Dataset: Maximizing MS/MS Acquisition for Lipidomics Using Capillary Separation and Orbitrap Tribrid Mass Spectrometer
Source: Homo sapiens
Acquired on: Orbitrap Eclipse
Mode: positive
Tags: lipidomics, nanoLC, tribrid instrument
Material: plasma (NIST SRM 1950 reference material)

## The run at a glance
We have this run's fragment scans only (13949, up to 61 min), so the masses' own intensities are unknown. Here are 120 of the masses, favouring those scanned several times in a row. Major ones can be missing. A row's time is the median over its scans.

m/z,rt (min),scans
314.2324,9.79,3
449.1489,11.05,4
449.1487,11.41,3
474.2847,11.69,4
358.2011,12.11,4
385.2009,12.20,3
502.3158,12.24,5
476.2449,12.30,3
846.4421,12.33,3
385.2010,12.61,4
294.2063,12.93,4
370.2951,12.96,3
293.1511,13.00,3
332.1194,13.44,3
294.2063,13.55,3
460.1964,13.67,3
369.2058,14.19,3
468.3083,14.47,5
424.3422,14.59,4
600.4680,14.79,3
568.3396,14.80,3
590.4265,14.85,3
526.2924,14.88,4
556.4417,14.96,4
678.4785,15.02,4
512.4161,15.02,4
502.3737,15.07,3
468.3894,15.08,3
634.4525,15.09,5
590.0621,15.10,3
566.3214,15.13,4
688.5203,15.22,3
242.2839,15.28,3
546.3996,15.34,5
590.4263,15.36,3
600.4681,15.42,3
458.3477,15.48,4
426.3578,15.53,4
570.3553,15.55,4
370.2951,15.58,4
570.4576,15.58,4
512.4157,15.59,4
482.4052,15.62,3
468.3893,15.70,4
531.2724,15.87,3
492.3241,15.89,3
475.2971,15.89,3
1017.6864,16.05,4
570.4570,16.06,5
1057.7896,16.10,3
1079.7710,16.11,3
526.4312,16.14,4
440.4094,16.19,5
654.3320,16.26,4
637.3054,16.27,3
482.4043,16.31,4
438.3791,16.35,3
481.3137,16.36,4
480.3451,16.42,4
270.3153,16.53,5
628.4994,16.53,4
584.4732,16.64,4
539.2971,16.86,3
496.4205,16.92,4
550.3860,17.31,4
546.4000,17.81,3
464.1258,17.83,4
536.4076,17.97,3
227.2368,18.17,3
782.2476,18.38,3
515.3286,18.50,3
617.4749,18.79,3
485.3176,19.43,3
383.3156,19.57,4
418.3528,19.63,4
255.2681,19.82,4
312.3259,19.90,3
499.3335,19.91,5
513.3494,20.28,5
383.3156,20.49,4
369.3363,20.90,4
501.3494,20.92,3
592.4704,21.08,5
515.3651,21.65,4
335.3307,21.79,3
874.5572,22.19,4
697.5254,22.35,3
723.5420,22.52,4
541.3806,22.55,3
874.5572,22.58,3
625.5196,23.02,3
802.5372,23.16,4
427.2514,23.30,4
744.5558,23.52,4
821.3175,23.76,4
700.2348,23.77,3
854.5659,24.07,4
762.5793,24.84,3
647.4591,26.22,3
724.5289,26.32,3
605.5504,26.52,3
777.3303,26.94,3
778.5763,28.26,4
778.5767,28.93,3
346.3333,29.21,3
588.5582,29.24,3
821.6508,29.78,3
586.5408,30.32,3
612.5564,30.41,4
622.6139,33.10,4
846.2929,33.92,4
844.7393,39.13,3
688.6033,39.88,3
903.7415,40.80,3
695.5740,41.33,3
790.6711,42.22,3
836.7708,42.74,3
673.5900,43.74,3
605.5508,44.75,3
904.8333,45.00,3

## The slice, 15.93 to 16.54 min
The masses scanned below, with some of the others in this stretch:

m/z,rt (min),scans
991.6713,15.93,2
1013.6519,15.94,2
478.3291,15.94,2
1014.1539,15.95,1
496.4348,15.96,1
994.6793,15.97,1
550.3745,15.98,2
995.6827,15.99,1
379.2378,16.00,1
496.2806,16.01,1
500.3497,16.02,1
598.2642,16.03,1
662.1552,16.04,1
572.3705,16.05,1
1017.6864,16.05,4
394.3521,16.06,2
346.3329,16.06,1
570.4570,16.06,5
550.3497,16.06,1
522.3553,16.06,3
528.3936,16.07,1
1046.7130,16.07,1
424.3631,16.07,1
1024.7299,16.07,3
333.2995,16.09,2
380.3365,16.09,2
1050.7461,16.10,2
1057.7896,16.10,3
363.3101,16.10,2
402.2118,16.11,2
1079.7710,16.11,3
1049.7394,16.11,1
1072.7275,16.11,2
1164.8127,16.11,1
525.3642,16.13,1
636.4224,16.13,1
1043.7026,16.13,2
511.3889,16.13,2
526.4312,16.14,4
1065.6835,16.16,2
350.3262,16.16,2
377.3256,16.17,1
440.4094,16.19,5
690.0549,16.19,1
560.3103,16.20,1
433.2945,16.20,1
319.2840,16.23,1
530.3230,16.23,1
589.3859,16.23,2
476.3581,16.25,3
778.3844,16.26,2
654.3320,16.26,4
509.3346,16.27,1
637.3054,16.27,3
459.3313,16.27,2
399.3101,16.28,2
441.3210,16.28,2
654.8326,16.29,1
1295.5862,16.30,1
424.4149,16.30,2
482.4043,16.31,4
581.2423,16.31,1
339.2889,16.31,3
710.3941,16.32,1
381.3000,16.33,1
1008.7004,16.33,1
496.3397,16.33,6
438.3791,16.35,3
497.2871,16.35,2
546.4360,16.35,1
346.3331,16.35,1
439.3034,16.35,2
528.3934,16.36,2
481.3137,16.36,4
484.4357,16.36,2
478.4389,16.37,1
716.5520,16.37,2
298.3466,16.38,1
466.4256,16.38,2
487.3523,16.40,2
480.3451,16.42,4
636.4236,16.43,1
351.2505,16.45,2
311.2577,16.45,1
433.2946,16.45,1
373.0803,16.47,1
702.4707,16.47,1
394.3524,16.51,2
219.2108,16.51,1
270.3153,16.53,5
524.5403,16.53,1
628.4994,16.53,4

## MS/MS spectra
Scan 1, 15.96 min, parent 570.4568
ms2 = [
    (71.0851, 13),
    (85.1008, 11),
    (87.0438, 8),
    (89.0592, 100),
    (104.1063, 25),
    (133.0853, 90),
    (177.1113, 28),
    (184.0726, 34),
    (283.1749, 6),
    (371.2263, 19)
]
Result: Small ions: 133.0853 C6H13O3+, 104.1063 C5H14NO+, 89.0592 C4H9O2+, 85.1008 C6H13+, 71.0851 C5H11+. Possible markers: 133.0853 (polyethylene glycol unit), 104.1063 (choline), 89.0592 (polyethylene glycol unit).

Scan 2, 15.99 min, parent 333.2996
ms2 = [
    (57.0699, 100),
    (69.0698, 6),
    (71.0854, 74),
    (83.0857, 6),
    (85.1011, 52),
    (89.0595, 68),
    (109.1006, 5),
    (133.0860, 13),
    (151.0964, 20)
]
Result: [M+H]+ of C19H40O4; a weak lead is 2-[2-(2-tridecoxyethoxy)ethoxy]ethanol, CCCCCCCCCCCCCOCCOCCOCCO or something close to it.

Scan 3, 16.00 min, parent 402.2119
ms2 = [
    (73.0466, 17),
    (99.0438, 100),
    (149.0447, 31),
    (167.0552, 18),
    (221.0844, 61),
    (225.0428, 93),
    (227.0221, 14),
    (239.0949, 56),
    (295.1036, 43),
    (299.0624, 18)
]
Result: Reads as siloxane background ion.

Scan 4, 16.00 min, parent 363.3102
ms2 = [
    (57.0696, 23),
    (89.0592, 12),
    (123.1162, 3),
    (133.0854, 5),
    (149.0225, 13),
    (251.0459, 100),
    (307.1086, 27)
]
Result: Tentative composition C20H43O5+. Much of the strong signal is not assigned to this ion.

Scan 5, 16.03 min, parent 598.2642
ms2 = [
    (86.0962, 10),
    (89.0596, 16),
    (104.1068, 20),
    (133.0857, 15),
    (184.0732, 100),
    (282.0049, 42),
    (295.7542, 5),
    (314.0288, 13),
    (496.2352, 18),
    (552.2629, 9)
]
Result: Small ions: 133.0857 C6H13O3+, 104.1068 C5H14NO+, 89.0596 C4H9O2+, 86.0962 C5H12N+. Possible markers: 104.1068 (choline), 89.0596 (polyethylene glycol unit).

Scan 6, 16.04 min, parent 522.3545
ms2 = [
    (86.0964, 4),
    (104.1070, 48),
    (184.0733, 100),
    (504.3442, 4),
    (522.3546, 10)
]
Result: Fragment formulas: 184.0733 C5H15NO4P+, 104.1070 C5H14NO+. Lipid: LPC 18:1 (C26H52NO7P, [M+H]+).

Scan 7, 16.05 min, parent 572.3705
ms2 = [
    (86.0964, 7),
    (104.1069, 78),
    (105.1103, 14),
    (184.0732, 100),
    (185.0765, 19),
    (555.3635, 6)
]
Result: [M+H]+ of LPC 22:4, C30H54NO7P (rule-based lipid annotation).

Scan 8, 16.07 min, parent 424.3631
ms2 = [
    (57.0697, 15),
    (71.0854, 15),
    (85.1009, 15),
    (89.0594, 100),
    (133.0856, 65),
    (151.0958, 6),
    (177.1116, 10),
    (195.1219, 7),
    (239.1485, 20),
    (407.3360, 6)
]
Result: Fragments: 239.1485 C10H23O6+, 85.1009 C6H13+, 71.0854 C5H11+. Laureth-5, CCCCCCCCCCCCOCCOCCOCCOCCOCCO or a close isomer (C22H46O6, [M+NH4]+).
Ranked candidates for C22H46O6 [M+NH4]+:
Laureth-5, CCCCCCCCCCCCOCCOCCOCCOCCOCCO (0.40)
none of these (0.60)

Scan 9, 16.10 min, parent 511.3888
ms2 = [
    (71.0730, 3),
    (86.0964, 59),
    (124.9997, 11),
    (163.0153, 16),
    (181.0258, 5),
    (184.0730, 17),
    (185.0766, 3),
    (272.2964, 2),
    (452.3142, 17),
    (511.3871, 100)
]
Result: Losses from the precursor: C3H9N to 452.3142. Small ions: 86.0964 C5H12N+.

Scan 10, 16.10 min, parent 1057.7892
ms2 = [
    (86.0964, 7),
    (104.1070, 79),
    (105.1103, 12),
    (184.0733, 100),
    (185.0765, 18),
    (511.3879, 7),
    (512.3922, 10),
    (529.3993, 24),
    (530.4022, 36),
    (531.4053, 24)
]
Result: Small ions: 104.1070 C5H14NO+, 86.0964 C5H12N+. Possible markers: 104.1070 (choline).

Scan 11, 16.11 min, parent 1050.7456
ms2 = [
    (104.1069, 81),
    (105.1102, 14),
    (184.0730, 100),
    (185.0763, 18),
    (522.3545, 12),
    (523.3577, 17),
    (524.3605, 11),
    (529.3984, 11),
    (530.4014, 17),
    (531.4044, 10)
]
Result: Small ions: 104.1069 C5H14NO+. Possible markers: 104.1069 (choline).

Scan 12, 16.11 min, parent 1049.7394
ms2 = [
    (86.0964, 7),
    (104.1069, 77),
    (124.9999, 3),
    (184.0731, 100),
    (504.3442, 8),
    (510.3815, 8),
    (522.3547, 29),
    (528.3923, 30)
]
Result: Small ions: 104.1069 C5H14NO+, 86.0964 C5H12N+. Possible markers: 104.1069 (choline).

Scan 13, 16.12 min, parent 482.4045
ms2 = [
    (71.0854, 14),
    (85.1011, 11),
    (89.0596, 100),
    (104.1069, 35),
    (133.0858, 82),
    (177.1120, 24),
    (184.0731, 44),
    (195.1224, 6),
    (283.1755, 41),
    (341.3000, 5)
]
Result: Small ions: 133.0858 C6H13O3+, 104.1069 C5H14NO+, 89.0596 C4H9O2+, 85.1011 C6H13+, 71.0854 C5H11+. Possible markers: 133.0858 (polyethylene glycol unit), 104.1069 (choline), 89.0596 (polyethylene glycol unit).

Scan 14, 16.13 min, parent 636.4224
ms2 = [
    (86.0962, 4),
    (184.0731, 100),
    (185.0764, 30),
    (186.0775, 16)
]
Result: Likely formula C32H62NO9P ([M+H]+, ion C32H63NO9P+).

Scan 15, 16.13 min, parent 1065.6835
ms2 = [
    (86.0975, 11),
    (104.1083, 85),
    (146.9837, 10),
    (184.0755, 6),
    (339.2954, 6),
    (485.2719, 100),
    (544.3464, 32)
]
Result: The ion is C52H104N2NaO14P2+. This ion alone may not settle the call.

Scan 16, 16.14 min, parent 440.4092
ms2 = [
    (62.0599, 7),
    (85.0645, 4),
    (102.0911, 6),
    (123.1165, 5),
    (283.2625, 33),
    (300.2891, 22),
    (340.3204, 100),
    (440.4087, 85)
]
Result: Fragments: 340.3204 C21H42NO2+, 300.2891 C18H38NO2+, 283.2625 C18H35O2+, 123.1165 C9H15+, 102.0911 C5H12NO+, 62.0599 C2H8NO+. Likely formula C27H53NO3 ([M+H]+, ion C27H54NO3+). Likely class: Fatty Acyls.
Ranked candidates for C27H53NO3 [M+H]+:
CCCCCCCCCCCCCCCC(=O)OCCN1C(C)(C)CC(O)CC1(C)C (in silico) (0.20)
none of these (0.80)

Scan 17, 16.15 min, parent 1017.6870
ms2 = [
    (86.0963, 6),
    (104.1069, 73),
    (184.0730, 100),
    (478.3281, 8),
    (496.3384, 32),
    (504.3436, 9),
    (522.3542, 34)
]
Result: Small ions: 104.1069 C5H14NO+, 86.0963 C5H12N+. Possible markers: 104.1069 (choline).

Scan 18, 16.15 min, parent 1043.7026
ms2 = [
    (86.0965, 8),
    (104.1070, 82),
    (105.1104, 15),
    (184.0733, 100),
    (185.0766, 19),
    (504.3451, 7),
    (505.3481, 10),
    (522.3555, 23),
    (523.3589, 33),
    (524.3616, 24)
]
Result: The ion is C52H105N2O14P2+. Likely class: Glycerophospholipids.

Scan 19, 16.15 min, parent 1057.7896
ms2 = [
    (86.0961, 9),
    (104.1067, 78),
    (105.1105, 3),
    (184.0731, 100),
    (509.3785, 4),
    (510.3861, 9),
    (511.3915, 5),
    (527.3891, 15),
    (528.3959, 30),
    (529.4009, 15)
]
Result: Small ions: 104.1067 C5H14NO+, 86.0961 C5H12N+. Possible markers: 104.1067 (choline).

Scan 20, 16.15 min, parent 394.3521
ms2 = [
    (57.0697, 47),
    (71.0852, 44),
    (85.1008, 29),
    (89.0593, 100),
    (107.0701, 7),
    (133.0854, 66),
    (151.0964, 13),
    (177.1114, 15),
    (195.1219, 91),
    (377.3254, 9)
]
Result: Peaks explained: 195.1219 C8H19O5+, 85.1008 C6H13+, 71.0852 C5H11+, 57.0697 C4H9+. Likely formula C21H44O5 ([M+NH4]+, ion C21H48NO5+).

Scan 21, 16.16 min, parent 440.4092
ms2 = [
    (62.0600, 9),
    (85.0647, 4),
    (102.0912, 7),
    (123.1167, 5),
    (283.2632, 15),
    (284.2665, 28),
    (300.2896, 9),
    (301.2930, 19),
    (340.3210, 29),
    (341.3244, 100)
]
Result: Peaks explained: 340.3210 C21H42NO2+, 300.2896 C18H38NO2+, 283.2632 C18H35O2+. Tentative composition C27H54NO3+. Much of the strong signal is not assigned to this ion.

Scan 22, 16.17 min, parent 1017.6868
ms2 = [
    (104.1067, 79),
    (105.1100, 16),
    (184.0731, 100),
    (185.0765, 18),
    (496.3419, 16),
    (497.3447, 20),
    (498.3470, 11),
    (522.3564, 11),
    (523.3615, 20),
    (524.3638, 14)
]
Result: Small ions: 104.1067 C5H14NO+. Possible markers: 104.1067 (choline).

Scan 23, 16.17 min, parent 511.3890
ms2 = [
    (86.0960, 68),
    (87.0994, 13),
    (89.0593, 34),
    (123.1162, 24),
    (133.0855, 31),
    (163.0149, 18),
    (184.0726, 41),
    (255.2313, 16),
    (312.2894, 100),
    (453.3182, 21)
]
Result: Small ions: 133.0855 C6H13O3+, 123.1162 C9H15+, 89.0593 C4H9O2+, 86.0960 C5H12N+. Possible markers: 133.0855 (polyethylene glycol unit), 89.0593 (polyethylene glycol unit).

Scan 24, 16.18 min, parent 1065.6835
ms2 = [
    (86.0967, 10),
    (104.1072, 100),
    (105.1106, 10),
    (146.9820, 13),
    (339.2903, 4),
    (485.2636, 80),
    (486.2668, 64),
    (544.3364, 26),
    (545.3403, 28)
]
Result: The ion is C52H104N2NaO14P2+.

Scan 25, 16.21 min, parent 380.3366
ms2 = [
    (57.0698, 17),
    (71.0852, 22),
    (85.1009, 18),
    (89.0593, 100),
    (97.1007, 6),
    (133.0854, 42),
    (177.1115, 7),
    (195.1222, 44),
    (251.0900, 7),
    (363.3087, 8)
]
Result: Peaks explained: 195.1222 C8H19O5+, 71.0852 C5H11+. Likely 3,6,9,12-Tetraoxatetracosan-1-ol, CCCCCCCCCCCCOCCOCCOCCOCCO or a close isomer (C20H42O5, [M+NH4]+).

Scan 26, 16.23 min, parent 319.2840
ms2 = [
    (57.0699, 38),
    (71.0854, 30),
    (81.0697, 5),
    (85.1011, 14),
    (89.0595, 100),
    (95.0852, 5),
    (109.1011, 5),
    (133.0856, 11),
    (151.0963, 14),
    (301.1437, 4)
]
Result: Assigned ions: 151.0963 C6H15O4+, 85.1011 C6H13+, 71.0854 C5H11+, 57.0699 C4H9+. Level 2: Triethylene Glycol Monododecyl Ether | C18H38O4 | [M+H]+ | CCCCCCCCCCCCOCCOCCOCCO Chain isomers are possible.

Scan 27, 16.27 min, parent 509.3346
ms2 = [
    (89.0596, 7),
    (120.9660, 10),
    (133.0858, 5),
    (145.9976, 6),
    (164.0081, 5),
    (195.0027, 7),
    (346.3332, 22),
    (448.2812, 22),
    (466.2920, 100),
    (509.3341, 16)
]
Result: Tentative composition C24H50N2O7P+. This scan alone may not settle the call.
Ranked candidates for C24H49N2O7P [M+H]+:
CCCCCCCCCCCCCCCC(=O)NC(COP(=O)([O-])OCC[N+](C)(C)C)C(=O)O (0.31)
none of these (0.69)

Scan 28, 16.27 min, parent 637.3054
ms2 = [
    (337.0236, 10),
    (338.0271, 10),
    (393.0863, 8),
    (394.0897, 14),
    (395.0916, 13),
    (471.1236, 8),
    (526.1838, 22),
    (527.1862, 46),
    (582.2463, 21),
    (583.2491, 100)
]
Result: [M+Na]+ of C37H43FN2O5; best candidate, uncertain: CC(C)c1c(C(=O)Nc2ccccc2)c(-c2ccccc2)c(-c2ccc(F)cc2)n1CCC(O)CC(O)CC(=O)OC(C)(C)C. This scan alone may not settle the call.
Ranked candidates for C37H43FN2O5 [M+Na]+:
CC(C)c1c(C(=O)Nc2ccccc2)c(-c2ccccc2)c(-c2ccc(F)cc2)n1CCC(O)CC(O)CC(=O)OC(C)(C)C (0.65)
none of these (0.35)

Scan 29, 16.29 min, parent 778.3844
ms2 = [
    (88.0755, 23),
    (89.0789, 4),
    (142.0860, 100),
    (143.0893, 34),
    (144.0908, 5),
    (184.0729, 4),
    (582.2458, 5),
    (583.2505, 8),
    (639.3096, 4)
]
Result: Small ions: 142.0860 C7H12NO2+, 88.0755 C4H10NO+.

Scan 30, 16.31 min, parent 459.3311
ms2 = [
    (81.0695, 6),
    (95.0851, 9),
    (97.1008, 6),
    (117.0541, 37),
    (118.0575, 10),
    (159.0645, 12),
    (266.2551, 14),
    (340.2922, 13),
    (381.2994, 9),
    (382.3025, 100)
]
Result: Tentative composition C25H47O7+. This ion alone may not settle the call. Much of the strong signal is not assigned to this ion.

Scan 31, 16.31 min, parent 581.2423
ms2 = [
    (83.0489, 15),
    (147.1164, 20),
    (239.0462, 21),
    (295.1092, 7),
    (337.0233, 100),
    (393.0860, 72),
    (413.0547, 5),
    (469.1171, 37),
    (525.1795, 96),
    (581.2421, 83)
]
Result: Ranked ion formulas (unconfirmed): C29H43O8P2+, score 0.10. Losses from the precursor: C4H8 to 525.1795. Small ions: 147.1164 C11H15+, 83.0489 C5H7O+.

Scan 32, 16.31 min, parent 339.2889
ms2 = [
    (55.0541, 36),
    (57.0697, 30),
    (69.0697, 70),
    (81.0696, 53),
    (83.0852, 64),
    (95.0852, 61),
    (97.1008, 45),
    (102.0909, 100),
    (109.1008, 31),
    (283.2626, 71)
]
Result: Small ions: 102.0909 C5H12NO+, 95.0852 C7H11+, 83.0852 C6H11+, 81.0696 C6H9+, 69.0697 C5H9+.

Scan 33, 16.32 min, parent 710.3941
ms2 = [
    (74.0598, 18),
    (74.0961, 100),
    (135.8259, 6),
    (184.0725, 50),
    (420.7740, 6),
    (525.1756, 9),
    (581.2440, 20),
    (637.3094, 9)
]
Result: Small ions: 74.0961 C4H12N+, 74.0598 C3H8NO+.

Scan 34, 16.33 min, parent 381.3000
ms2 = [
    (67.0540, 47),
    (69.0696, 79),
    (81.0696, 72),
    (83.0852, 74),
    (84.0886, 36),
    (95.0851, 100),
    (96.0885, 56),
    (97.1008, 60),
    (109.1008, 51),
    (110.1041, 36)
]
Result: Fragments: 95.0851 C7H11+, 69.0696 C5H9+. Tentative composition C23H41O4+.

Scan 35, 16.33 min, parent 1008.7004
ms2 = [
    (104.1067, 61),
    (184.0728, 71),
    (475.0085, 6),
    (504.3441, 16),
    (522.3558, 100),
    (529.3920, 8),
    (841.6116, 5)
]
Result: Tentative composition C48H104N3O14P2+. This ion alone may not settle the call.

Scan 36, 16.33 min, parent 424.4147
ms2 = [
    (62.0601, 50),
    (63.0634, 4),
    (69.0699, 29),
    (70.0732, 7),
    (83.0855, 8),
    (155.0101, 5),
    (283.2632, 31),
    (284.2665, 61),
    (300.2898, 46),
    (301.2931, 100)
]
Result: The ion is C27H54NO2+. This scan alone may not settle the call. Much of the strong signal is not assigned to this ion.

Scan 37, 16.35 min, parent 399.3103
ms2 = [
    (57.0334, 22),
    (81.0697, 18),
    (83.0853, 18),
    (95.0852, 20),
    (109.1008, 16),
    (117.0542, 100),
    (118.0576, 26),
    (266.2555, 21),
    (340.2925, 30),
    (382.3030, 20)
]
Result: Peaks explained: 117.0542 C5H9O3+, 109.1008 C8H13+, 95.0852 C7H11+, 83.0853 C6H11+, 81.0697 C6H9+, 57.0334 C3H5O+. Tentative composition C23H43O5+.

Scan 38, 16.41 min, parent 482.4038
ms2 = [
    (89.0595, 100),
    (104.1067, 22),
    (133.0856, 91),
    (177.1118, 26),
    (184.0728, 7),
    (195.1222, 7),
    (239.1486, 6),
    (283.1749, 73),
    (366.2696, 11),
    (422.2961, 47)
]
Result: Fragment formulas: 283.1749 C12H27O7+, 239.1486 C10H23O6+, 195.1222 C8H19O5+. Tentative composition C25H56NO7+.

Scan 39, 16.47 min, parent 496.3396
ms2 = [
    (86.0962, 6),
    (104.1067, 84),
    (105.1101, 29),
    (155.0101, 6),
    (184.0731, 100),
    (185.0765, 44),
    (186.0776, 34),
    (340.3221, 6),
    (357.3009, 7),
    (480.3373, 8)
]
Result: Lipid: LPC 16:0 (C24H50NO7P, [M+H]+).

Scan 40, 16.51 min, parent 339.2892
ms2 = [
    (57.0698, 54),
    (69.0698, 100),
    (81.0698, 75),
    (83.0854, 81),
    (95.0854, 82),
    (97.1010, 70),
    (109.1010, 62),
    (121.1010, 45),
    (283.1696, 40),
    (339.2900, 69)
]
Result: The ion is C21H39O3+.

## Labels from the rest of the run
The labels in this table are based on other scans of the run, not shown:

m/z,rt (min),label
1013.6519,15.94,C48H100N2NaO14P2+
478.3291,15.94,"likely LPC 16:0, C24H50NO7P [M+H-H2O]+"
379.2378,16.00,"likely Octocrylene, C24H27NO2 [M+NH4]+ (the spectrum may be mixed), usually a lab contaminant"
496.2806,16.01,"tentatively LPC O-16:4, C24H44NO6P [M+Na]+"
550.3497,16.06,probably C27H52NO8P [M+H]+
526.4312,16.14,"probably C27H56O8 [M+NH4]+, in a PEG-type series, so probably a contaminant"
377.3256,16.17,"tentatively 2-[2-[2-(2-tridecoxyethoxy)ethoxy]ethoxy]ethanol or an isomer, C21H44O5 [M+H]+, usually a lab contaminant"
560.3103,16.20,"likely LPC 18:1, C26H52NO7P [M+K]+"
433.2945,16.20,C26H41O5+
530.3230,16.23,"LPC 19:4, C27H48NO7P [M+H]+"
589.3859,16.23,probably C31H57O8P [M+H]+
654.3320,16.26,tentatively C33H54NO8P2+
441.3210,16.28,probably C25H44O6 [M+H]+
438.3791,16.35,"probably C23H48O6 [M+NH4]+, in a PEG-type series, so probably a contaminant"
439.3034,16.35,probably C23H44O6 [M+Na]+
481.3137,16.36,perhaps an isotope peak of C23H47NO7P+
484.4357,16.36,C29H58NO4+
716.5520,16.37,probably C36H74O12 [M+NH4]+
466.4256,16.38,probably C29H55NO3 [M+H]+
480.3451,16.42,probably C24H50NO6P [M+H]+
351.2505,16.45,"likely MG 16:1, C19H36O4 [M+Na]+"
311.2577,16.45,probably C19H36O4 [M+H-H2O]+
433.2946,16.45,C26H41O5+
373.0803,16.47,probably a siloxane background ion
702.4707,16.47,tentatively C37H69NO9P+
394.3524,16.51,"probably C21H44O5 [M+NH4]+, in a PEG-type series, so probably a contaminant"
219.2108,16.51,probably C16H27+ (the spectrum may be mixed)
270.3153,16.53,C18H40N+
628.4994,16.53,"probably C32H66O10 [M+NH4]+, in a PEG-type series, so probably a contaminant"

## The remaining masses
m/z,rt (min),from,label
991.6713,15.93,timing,probably [2M+H]+ of the molecule that gives 478.3291 (likely LPC 16:0)
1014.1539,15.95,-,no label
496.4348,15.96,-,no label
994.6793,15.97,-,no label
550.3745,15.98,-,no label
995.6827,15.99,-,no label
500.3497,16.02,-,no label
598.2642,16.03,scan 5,no label
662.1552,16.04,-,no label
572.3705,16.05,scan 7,"LPC 22:4, C30H54NO7P [M+H]+"
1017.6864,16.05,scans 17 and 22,no label
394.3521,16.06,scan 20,"probably C21H44O5 [M+NH4]+, in a PEG-type series, so probably a contaminant"
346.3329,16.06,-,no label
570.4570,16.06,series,"likely a PEG-type polymer or detergent, in a series with steps of C2H4O"
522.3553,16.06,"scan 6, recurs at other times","LPC 18:1, C26H52NO7P [M+H]+ (perhaps background, or a peak's tail)"
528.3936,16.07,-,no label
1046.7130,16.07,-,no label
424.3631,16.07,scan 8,"Laureth-5 or an isomer, C22H46O6 [M+NH4]+, usually a lab contaminant"
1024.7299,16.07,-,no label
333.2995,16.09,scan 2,"tentatively 2-[2-(2-tridecoxyethoxy)ethoxy]ethanol or an isomer, C19H40O4 [M+H]+, usually a lab contaminant"
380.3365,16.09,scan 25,"likely 3,6,9,12-Tetraoxatetracosan-1-ol or an isomer, C20H42O5 [M+NH4]+, usually a lab contaminant"
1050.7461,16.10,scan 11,no label
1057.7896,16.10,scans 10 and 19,no label
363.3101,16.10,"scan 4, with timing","probably [M+H]+ of the molecule that gives 380.3365 (likely 3,6,9,12-Tetraoxatetracosan-1-ol or an isomer), usually a lab contaminant"
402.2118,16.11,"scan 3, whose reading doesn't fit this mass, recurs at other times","no label (perhaps background, or a peak's tail)"
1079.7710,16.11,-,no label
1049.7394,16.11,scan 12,no label
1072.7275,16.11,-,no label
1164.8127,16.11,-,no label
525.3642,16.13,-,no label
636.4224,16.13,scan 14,probably C32H62NO9P [M+H]+
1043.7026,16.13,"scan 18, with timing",probably [2M+H]+ of the molecule that gives 560.3103 (likely LPC 18:1)
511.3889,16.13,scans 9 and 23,no label
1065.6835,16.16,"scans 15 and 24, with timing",probably [2M+Na]+ of the molecule that gives 560.3103 (likely LPC 18:1)
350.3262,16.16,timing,"probably [M+NH4]+ of the molecule that gives 333.2995 (tentatively 2-[2-(2-tridecoxyethoxy)ethoxy]ethanol or an isomer), usually a lab contaminant"
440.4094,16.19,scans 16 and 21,probably C27H53NO3 [M+H]+
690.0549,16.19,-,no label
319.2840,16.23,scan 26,"putatively Triethylene Glycol Monododecyl Ether or an isomer, C18H38O4 [M+H]+, usually a lab contaminant"
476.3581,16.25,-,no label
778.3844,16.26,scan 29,no label
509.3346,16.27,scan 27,tentatively C24H50N2O7P+
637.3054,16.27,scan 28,"tentatively CC(C)c1c(C(=O)Nc2ccccc2)c(-c2ccccc2)c(-c2ccc(F)cc2)n1CCC(O)CC(O)CC(=O)OC(C)(C)C, C37H43FN2O5 [M+Na]+"
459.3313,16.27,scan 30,tentatively C25H47O7+ (the spectrum may be mixed)
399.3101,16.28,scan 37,tentatively C23H43O5+
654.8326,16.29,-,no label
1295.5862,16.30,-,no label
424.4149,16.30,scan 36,probably C27H54NO2+ (the spectrum may be mixed)
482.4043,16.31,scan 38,"tentatively C25H56NO7+, in a PEG-type series, so probably a contaminant"
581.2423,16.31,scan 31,no label
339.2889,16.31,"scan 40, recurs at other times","C21H39O3+ (perhaps background, or a peak's tail)"
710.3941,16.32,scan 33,no label
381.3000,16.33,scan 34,tentatively C23H41O4+
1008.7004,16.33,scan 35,tentatively C48H104N3O14P2+
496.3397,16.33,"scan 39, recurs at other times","LPC 16:0, C24H50NO7P [M+H]+ (perhaps background, or a peak's tail)"
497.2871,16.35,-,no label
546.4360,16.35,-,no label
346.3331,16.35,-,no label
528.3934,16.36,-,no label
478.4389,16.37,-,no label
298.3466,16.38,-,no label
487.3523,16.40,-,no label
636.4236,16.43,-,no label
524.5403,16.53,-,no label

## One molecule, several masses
- At 15.94 min, 2 masses probably come from one molecule, likely LPC 16:0 (C24H50NO7P): 478.3291 [M+H-H2O]+ and 991.6713 [2M+H]+.
- At 16.09 min, 2 masses probably come from one molecule, tentatively 2-[2-(2-tridecoxyethoxy)ethoxy]ethanol or an isomer (C19H40O4), usually a lab contaminant: 333.2995 [M+H]+ and 350.3262 [M+NH4]+.
- At 16.09 min, 2 masses probably come from one molecule, likely 3,6,9,12-Tetraoxatetracosan-1-ol or an isomer (C20H42O5), usually a lab contaminant: 380.3365 [M+NH4]+ and 363.3101 [M+H]+.
- At 16.20 min, 3 masses probably come from one molecule, likely LPC 18:1 (C26H52NO7P): 560.3103 [M+K]+, 1043.7026 [2M+H]+ and 1065.6835 [2M+Na]+.